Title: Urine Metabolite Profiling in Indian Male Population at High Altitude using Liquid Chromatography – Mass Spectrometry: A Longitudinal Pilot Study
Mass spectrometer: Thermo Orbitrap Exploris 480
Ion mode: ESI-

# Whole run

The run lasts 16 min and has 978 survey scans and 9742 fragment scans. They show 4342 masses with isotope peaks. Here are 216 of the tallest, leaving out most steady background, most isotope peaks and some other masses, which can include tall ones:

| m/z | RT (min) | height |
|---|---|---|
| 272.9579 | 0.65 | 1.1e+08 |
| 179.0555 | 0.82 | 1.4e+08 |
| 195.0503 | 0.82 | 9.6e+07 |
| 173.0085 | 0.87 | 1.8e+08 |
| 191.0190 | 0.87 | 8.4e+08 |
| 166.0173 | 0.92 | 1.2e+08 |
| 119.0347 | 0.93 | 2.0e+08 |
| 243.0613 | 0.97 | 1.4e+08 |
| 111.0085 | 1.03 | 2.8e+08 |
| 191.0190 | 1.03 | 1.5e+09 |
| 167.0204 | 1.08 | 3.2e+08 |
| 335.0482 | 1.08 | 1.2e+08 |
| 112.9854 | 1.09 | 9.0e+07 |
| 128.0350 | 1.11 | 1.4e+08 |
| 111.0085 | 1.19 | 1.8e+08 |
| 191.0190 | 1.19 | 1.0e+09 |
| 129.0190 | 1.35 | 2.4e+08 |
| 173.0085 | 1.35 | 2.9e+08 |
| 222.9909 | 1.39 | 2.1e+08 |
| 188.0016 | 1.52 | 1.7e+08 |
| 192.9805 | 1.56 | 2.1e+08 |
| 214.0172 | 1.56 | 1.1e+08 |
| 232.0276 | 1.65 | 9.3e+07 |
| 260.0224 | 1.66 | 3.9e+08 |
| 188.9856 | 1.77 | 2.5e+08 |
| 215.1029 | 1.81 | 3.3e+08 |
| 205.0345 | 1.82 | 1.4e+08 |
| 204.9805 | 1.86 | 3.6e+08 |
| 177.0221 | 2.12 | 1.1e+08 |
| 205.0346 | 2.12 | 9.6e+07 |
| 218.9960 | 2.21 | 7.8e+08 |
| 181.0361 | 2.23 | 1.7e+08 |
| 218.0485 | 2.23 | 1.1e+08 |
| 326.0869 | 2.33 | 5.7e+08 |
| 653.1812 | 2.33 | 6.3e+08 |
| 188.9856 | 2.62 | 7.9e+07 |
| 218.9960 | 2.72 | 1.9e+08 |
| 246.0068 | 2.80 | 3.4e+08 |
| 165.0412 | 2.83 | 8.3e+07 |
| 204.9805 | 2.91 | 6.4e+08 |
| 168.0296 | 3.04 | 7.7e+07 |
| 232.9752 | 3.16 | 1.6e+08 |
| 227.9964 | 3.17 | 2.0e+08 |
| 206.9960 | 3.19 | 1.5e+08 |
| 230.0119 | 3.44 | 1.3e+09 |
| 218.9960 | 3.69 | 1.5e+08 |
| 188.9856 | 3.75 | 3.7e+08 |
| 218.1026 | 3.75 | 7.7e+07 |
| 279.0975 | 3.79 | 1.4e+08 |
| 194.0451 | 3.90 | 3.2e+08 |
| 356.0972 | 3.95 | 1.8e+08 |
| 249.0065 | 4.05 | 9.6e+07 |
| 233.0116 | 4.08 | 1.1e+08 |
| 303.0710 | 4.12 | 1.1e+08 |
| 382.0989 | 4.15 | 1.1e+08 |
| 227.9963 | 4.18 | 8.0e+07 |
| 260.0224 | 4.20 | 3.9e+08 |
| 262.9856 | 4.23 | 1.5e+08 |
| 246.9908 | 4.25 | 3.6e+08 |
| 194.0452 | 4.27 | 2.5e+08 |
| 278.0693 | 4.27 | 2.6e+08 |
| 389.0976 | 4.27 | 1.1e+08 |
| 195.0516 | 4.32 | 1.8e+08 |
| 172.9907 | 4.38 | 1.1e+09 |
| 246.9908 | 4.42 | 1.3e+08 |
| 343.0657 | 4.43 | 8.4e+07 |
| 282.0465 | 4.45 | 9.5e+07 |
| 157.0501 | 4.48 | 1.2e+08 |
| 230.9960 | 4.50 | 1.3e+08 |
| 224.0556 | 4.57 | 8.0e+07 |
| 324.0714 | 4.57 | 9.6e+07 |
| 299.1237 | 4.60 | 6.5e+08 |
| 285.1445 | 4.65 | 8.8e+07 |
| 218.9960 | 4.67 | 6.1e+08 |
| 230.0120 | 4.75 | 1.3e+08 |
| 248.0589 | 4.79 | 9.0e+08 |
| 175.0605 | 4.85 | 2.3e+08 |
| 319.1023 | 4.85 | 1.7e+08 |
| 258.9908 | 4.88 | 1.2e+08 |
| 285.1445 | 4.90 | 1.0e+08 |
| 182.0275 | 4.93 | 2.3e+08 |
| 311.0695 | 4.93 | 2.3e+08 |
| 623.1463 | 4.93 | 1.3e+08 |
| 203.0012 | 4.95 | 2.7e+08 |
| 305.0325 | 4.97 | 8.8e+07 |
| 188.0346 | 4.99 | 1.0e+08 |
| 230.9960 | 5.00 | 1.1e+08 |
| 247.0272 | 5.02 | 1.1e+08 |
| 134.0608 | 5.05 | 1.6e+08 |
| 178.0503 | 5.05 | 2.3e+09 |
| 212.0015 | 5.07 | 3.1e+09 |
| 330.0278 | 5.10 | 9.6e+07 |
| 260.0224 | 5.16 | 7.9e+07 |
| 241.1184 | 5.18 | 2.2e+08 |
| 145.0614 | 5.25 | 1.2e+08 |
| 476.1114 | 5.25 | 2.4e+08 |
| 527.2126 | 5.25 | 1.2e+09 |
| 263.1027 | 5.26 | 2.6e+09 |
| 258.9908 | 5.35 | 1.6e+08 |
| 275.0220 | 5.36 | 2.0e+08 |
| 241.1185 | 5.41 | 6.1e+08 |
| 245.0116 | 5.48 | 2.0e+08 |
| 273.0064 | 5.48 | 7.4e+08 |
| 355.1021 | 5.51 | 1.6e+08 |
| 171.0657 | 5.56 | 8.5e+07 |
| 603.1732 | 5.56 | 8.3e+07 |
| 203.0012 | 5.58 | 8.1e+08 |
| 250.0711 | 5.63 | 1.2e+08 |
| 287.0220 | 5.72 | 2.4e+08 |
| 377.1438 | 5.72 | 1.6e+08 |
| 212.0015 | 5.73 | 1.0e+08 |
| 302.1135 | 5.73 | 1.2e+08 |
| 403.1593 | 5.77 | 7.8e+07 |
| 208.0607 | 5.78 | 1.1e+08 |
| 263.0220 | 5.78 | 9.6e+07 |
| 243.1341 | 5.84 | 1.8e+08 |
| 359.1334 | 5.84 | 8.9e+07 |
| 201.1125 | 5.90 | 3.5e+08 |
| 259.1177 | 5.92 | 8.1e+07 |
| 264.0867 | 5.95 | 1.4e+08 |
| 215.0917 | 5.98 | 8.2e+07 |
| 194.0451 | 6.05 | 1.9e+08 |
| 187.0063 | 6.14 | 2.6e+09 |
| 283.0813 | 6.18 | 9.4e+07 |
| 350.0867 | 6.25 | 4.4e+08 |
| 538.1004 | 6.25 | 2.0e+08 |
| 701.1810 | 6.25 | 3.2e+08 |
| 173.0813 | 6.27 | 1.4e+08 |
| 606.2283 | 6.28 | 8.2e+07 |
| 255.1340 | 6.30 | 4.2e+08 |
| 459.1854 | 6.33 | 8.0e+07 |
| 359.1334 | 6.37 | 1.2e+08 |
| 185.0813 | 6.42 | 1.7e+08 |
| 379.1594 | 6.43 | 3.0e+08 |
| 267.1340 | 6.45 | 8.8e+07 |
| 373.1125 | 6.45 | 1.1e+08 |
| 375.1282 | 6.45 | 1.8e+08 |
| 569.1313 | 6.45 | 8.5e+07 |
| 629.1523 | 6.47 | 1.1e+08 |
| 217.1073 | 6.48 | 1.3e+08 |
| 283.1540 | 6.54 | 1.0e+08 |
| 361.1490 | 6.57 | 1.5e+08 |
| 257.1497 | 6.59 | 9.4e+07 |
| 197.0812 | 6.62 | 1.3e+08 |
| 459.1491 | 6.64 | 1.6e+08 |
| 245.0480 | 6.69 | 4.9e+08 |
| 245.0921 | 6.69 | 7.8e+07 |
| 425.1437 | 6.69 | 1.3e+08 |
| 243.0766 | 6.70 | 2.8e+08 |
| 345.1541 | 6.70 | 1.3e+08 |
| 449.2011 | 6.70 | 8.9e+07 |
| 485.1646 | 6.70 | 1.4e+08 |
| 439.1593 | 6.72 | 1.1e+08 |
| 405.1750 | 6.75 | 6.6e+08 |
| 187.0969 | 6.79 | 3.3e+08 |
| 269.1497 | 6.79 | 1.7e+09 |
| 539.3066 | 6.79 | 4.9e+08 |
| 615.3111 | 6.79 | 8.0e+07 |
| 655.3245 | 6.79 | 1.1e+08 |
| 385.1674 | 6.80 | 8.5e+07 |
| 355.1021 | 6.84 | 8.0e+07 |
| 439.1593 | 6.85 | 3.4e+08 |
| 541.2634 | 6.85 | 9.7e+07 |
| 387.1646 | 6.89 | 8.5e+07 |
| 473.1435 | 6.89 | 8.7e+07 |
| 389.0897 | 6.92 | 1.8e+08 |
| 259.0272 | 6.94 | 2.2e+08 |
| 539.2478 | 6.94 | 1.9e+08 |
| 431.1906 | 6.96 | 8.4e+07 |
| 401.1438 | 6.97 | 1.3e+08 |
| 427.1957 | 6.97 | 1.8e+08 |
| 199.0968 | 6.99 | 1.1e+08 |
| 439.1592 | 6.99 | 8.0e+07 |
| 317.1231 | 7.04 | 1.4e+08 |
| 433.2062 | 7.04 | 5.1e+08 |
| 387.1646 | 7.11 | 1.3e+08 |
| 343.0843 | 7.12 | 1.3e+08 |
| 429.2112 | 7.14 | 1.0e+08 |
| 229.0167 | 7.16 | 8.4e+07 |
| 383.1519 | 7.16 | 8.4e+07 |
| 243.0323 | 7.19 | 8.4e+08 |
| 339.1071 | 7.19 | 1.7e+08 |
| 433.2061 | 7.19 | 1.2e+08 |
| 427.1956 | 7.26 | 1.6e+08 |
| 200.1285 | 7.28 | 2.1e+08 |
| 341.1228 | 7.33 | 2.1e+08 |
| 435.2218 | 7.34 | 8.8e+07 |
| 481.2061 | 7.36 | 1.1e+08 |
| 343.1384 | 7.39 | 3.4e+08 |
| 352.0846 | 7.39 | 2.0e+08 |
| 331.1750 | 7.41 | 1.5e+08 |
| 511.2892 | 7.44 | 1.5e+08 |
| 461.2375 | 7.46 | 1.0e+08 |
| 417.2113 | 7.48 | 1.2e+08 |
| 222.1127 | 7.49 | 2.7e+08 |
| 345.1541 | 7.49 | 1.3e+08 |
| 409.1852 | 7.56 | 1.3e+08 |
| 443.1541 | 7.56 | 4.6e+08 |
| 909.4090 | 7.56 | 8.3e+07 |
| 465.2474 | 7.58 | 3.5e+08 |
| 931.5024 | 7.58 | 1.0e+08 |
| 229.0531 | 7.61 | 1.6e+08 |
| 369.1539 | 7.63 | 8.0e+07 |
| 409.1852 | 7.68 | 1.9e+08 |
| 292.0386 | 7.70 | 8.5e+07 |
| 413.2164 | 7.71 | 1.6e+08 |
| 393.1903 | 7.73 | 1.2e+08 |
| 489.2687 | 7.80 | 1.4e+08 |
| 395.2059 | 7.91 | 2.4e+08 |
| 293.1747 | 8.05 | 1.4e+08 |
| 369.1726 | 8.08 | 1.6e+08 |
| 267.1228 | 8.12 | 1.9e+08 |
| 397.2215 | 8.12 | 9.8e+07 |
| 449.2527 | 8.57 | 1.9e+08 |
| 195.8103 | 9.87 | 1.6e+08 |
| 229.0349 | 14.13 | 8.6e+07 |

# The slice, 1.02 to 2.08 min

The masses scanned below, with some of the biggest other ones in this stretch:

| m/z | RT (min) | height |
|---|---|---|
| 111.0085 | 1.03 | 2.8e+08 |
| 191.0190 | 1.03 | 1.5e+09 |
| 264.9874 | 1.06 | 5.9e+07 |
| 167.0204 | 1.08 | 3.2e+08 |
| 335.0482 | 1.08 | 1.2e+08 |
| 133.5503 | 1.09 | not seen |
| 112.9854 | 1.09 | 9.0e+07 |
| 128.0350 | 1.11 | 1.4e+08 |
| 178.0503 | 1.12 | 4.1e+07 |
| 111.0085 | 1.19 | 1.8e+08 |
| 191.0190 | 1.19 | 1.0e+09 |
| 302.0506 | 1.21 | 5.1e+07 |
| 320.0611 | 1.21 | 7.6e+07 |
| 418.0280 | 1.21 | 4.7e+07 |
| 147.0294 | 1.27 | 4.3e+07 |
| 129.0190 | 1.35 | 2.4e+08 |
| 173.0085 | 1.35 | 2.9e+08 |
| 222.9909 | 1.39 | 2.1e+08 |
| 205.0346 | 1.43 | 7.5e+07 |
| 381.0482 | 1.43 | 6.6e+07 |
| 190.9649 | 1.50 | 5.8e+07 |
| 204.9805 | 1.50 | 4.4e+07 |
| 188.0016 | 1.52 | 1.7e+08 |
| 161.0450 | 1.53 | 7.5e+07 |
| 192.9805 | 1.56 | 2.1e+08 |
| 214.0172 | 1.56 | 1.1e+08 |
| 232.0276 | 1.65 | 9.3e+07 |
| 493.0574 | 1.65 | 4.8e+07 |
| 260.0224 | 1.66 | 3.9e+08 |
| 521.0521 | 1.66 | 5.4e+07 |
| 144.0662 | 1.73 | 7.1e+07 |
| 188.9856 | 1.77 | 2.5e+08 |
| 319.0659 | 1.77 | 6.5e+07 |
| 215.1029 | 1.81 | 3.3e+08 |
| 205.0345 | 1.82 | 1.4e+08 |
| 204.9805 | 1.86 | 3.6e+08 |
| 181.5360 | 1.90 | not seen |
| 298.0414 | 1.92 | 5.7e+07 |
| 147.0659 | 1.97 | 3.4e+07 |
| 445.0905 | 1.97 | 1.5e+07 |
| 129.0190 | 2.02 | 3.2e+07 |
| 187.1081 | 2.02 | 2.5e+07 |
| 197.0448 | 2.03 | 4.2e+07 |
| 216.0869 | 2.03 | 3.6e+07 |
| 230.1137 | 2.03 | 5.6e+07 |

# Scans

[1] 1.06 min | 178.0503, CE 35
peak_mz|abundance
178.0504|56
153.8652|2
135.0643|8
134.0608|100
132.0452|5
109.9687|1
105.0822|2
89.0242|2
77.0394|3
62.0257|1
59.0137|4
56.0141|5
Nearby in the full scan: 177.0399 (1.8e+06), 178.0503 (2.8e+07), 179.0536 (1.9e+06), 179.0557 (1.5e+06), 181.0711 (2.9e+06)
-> The ion is C9H8NO3-.
Peak assignments:
m/z 178.0504 precursor
m/z 134.0608 C8H8NO- (loss of CO2)
m/z 132.0452 C8H6NO- (loss of CH2O2)
m/z 56.0141 C2H2NO-

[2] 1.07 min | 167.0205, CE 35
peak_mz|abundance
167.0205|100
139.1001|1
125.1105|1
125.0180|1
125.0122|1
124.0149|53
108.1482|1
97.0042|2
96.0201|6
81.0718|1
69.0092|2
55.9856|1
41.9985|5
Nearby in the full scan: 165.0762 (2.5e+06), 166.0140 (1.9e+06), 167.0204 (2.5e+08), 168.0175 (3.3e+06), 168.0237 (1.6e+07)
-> [M-H]- of Uric acid (C5H4N4O3); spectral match. Oc1nc(O)c2nc(O)[nH]c2n1 Isomers are not excluded.
Peak assignments:
m/z 167.0205 precursor
m/z 124.0149 C4H2N3O2- (loss of HNCO)
m/z 97.0042 C3HN2O2- (loss of C2H2N2O)
m/z 96.0201 C3H2N3O- (loss of C2HNO2)
m/z 69.0092 C2HN2O- (loss of C3H2N2O2)
m/z 41.9985 CNO-

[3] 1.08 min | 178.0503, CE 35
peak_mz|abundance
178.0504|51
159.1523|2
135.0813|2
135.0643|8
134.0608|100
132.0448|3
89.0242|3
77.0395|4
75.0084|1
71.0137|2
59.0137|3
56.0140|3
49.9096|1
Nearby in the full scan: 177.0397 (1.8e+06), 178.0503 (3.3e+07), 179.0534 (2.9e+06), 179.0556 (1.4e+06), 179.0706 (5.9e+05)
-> The ion is C9H8NO3-.
Peak assignments:
m/z 178.0504 precursor
m/z 134.0608 C8H8NO- (loss of CO2)

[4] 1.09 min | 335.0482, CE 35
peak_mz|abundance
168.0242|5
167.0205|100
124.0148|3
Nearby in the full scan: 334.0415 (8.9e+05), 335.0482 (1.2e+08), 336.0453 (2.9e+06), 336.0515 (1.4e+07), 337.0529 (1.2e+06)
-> Comes out with scan 2, and the two masses fit one molecule, C5H4N4O3, as [M-H]- there and [2M-H]- here. The ion is then C10H7N8O6-.
Peak assignments:
m/z 167.0205 C5H3N4O3-

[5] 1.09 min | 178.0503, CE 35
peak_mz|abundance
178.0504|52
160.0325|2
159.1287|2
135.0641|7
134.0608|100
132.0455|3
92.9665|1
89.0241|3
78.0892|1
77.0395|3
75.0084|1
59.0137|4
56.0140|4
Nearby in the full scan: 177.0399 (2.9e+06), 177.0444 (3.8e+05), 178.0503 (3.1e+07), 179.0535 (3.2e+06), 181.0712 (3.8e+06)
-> The ion is C9H8NO3-.
Peak assignments:
m/z 178.0504 precursor
m/z 134.0608 C8H8NO- (loss of CO2)
m/z 59.0137 C2H3O2-
m/z 56.0140 C2H2NO-

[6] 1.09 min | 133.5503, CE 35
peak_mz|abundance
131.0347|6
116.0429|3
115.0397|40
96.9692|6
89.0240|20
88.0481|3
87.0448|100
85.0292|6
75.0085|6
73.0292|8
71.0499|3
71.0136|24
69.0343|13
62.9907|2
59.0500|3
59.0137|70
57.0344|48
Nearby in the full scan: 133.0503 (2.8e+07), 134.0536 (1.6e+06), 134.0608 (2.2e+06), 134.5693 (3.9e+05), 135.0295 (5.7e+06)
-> No confident match or formula.

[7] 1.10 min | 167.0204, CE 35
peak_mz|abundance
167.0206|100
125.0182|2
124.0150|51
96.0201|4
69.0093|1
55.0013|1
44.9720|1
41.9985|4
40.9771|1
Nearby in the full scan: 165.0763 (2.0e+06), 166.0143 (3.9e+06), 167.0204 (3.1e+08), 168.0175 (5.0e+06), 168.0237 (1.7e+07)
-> The ion is C5H3N4O3-.
Peak assignments:
m/z 167.0206 precursor
m/z 124.0150 C4H2N3O2- (loss of HNCO)
m/z 96.0201 C3H2N3O- (loss of C2HNO2)
m/z 41.9985 CNO-

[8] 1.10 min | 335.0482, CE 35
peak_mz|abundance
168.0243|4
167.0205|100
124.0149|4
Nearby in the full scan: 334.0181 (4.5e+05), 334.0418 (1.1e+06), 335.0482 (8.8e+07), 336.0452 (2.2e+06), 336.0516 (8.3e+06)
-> Comes out with scan 2, and together they fit one molecule, C5H4N4O3, as [M-H]- there and [2M-H]- here. The ion is then C10H7N8O6-.
Peak assignments:
m/z 167.0205 C5H3N4O3-

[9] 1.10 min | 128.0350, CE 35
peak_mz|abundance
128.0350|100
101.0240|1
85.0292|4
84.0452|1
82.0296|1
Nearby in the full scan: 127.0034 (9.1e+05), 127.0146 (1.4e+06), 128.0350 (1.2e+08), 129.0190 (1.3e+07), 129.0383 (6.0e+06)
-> The ion is C5H6NO3-. Possibly formed in the source.
Peak assignments:
m/z 128.0350 precursor
m/z 101.0240 C4H5O3- (loss of HCN)
m/z 85.0292 C4H5O2- (loss of HNCO)
m/z 84.0452 C4H6NO- (loss of CO2)
m/z 82.0296 C4H4NO- (loss of CH2O2)

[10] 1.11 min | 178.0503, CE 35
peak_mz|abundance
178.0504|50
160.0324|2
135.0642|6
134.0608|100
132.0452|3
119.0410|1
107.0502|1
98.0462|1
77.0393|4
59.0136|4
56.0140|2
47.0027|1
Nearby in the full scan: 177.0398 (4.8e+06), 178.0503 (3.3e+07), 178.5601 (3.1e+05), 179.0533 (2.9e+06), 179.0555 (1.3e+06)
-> The ion is C9H8NO3-.
Peak assignments:
m/z 178.0504 precursor
m/z 134.0608 C8H8NO- (loss of CO2)
m/z 59.0136 C2H3O2-

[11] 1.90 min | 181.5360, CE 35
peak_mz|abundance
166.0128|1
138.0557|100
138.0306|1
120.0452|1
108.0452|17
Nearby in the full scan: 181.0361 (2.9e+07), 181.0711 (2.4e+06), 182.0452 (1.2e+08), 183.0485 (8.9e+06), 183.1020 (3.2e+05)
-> Unknown.

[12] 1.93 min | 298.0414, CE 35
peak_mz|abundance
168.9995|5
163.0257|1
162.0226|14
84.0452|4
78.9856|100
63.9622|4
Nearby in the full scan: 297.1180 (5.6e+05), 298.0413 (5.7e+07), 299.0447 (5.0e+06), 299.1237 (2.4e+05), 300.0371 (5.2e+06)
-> C9H16NO6S2-; most likely C9H17NO6S2 as [M-H]-. No structure assigned. Class: Carboxylic acids and derivatives.
Chance of each structure for C9H17NO6S2 [M-H]-:
CC(=O)NC(CSCCC(O)S(C)(=O)=O)C(=O)O (in silico), p=0.13
none of these, p=0.87
Peak assignments:
m/z 168.9995 C4H9O3S2-
m/z 162.0226 C5H8NO3S-
m/z 78.9856 CH3O2S-

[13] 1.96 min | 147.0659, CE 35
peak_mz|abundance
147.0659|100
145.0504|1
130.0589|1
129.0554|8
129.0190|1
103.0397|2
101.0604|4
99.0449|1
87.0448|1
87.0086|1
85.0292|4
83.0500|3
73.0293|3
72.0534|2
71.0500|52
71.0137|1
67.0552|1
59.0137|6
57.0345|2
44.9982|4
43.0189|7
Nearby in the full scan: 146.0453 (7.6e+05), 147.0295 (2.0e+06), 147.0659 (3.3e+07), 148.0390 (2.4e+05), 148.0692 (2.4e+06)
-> The ion is C6H11O4-.
Peak assignments:
m/z 147.0659 precursor
m/z 129.0554 C6H9O3- (loss of H2O)
m/z 101.0604 C5H9O2- (loss of CH2O2)
m/z 85.0292 C4H5O2- (loss of C2H6O2)
m/z 83.0500 C5H7O- (loss of CH2O2 + H2O)
m/z 73.0293 C3H5O2- (loss of C3H6O2)
m/z 71.0500 C4H7O- (loss of C2H4O3)
m/z 59.0137 C2H3O2- (loss of C4H8O2)
m/z 57.0345 C3H5O- (loss of C3H6O3)
m/z 44.9982 CHO2-
m/z 43.0189 C2H3O-

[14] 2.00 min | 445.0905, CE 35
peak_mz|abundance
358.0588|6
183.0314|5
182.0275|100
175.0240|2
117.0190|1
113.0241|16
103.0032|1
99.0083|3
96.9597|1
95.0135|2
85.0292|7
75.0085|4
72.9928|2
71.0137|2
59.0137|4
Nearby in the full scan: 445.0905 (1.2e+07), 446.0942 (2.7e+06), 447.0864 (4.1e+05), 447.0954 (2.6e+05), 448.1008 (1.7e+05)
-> C17H21N2O10S-; most likely C17H22N2O10S as [M-H]-. No structure assigned.
Peak assignments:
m/z 358.0588 C14H16NO8S- (loss of C3H5NO2)
m/z 182.0275 C8H8NO2S-
m/z 113.0241 C5H5O3-
m/z 85.0292 C4H5O2-

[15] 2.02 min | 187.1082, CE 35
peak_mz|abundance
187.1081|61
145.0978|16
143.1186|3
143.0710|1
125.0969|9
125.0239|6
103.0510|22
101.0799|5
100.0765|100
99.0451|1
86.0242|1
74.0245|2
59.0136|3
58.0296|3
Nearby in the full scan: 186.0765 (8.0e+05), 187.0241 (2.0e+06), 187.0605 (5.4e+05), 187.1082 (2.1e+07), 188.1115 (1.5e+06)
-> The ion is C8H15N2O3-.
Peak assignments:
m/z 187.1081 precursor
m/z 145.0978 C6H13N2O2- (loss of C2H2O)
m/z 103.0510 C3H7N2O2- (loss of C5H8O)
m/z 100.0765 C5H10NO- (loss of C3H5NO2)

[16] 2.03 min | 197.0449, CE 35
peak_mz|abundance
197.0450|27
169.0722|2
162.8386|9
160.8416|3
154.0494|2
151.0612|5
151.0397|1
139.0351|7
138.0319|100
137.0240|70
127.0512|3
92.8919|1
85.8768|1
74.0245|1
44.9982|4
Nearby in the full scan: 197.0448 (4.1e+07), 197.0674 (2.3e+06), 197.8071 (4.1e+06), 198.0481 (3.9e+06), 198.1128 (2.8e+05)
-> The ion is C9H9O5-. Class: Phenols.
Peak assignments:
m/z 197.0450 precursor
m/z 138.0319 C7H6O3-•
m/z 137.0240 C7H5O3- (loss of C2H4O2)

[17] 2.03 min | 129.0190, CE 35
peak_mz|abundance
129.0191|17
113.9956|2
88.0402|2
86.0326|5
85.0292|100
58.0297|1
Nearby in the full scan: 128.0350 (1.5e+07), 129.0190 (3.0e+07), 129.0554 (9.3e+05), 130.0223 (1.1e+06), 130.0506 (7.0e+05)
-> C5H5O4-; most likely C5H6O4 as [M-H]-. No structure assigned.
Chance of each structure for C5H6O4 [M-H]-:
Itaconic acid, C=C(CC(=O)O)C(=O)O, p=0.39
O=C1CCC(C(=O)O)O1, p=0.07
3-hydroxy-4-oxopent-2-enoic acid, CC(=O)C(O)=CC(=O)O, p=0.07
none of these, p=0.47
Peak assignments:
m/z 129.0191 precursor
m/z 85.0292 C4H5O2- (loss of CO2)

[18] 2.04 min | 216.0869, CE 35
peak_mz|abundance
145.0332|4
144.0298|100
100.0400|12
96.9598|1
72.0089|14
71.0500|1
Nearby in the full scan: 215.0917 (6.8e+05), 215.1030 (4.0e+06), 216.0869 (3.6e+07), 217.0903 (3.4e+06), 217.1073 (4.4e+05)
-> C9H14NO5-; most likely C9H15NO5 as [M-H]-. No structure assigned.
Peak assignments:
m/z 144.0298 C5H6NO4- (loss of C4H8O)
m/z 100.0400 C4H6NO2-
m/z 72.0089 C2H2NO2-

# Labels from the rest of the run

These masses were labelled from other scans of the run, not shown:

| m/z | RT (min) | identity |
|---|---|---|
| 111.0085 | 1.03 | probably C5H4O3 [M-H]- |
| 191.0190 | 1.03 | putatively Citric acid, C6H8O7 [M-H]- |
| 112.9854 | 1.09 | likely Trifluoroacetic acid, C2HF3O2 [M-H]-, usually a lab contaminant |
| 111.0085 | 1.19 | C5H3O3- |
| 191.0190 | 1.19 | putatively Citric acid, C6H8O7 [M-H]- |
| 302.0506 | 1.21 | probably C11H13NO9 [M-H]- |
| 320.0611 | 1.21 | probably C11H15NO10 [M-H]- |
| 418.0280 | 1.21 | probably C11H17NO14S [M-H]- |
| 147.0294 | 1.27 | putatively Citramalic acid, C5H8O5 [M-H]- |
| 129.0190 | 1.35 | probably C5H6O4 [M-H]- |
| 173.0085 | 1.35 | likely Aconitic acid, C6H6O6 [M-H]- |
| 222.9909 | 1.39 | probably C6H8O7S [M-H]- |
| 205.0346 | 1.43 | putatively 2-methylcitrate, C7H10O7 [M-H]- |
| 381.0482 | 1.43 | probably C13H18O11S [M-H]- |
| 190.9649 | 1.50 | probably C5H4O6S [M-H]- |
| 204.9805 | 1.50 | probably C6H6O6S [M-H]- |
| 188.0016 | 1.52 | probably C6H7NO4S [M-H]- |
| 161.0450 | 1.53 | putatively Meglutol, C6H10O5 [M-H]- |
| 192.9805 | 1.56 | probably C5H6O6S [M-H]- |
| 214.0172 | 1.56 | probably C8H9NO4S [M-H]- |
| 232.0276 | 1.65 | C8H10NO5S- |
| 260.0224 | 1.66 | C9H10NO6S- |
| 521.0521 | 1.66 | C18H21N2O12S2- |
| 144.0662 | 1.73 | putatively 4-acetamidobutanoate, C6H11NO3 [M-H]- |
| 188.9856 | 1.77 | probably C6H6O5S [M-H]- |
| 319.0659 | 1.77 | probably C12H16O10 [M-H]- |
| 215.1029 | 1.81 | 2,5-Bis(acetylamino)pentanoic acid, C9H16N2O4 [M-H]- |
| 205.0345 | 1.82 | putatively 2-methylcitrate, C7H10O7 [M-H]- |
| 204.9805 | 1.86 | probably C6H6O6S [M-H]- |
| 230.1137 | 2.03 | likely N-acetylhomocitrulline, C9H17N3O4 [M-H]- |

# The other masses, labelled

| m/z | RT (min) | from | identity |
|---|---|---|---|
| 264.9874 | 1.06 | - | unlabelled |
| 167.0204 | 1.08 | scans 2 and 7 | putatively Uric acid, C5H4N4O3 [M-H]- |
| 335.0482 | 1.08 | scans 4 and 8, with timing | probably [2M-H]- of the molecule that gives 167.0204 (putatively Uric acid) |
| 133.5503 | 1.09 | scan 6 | unlabelled |
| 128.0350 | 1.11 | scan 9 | C5H6NO3- |
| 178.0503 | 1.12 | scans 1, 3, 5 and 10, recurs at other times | C9H8NO3- (perhaps background, or a peak's tail) |
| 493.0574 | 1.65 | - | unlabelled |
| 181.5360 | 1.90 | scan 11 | unlabelled |
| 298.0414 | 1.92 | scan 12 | probably C9H17NO6S2 [M-H]- |
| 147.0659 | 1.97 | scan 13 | C6H11O4- |
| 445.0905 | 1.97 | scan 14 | probably C17H22N2O10S [M-H]- |
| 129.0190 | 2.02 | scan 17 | probably C5H6O4 [M-H]- |
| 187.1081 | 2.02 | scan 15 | C8H15N2O3- |
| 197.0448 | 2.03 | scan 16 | C9H9O5- |
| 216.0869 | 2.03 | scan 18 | probably C9H15NO5 [M-H]- |

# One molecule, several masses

- At 1.08 min, 2 masses probably come from one molecule, putatively Uric acid (C5H4N4O3): 167.0204 [M-H]- and 335.0482 [2M-H]-.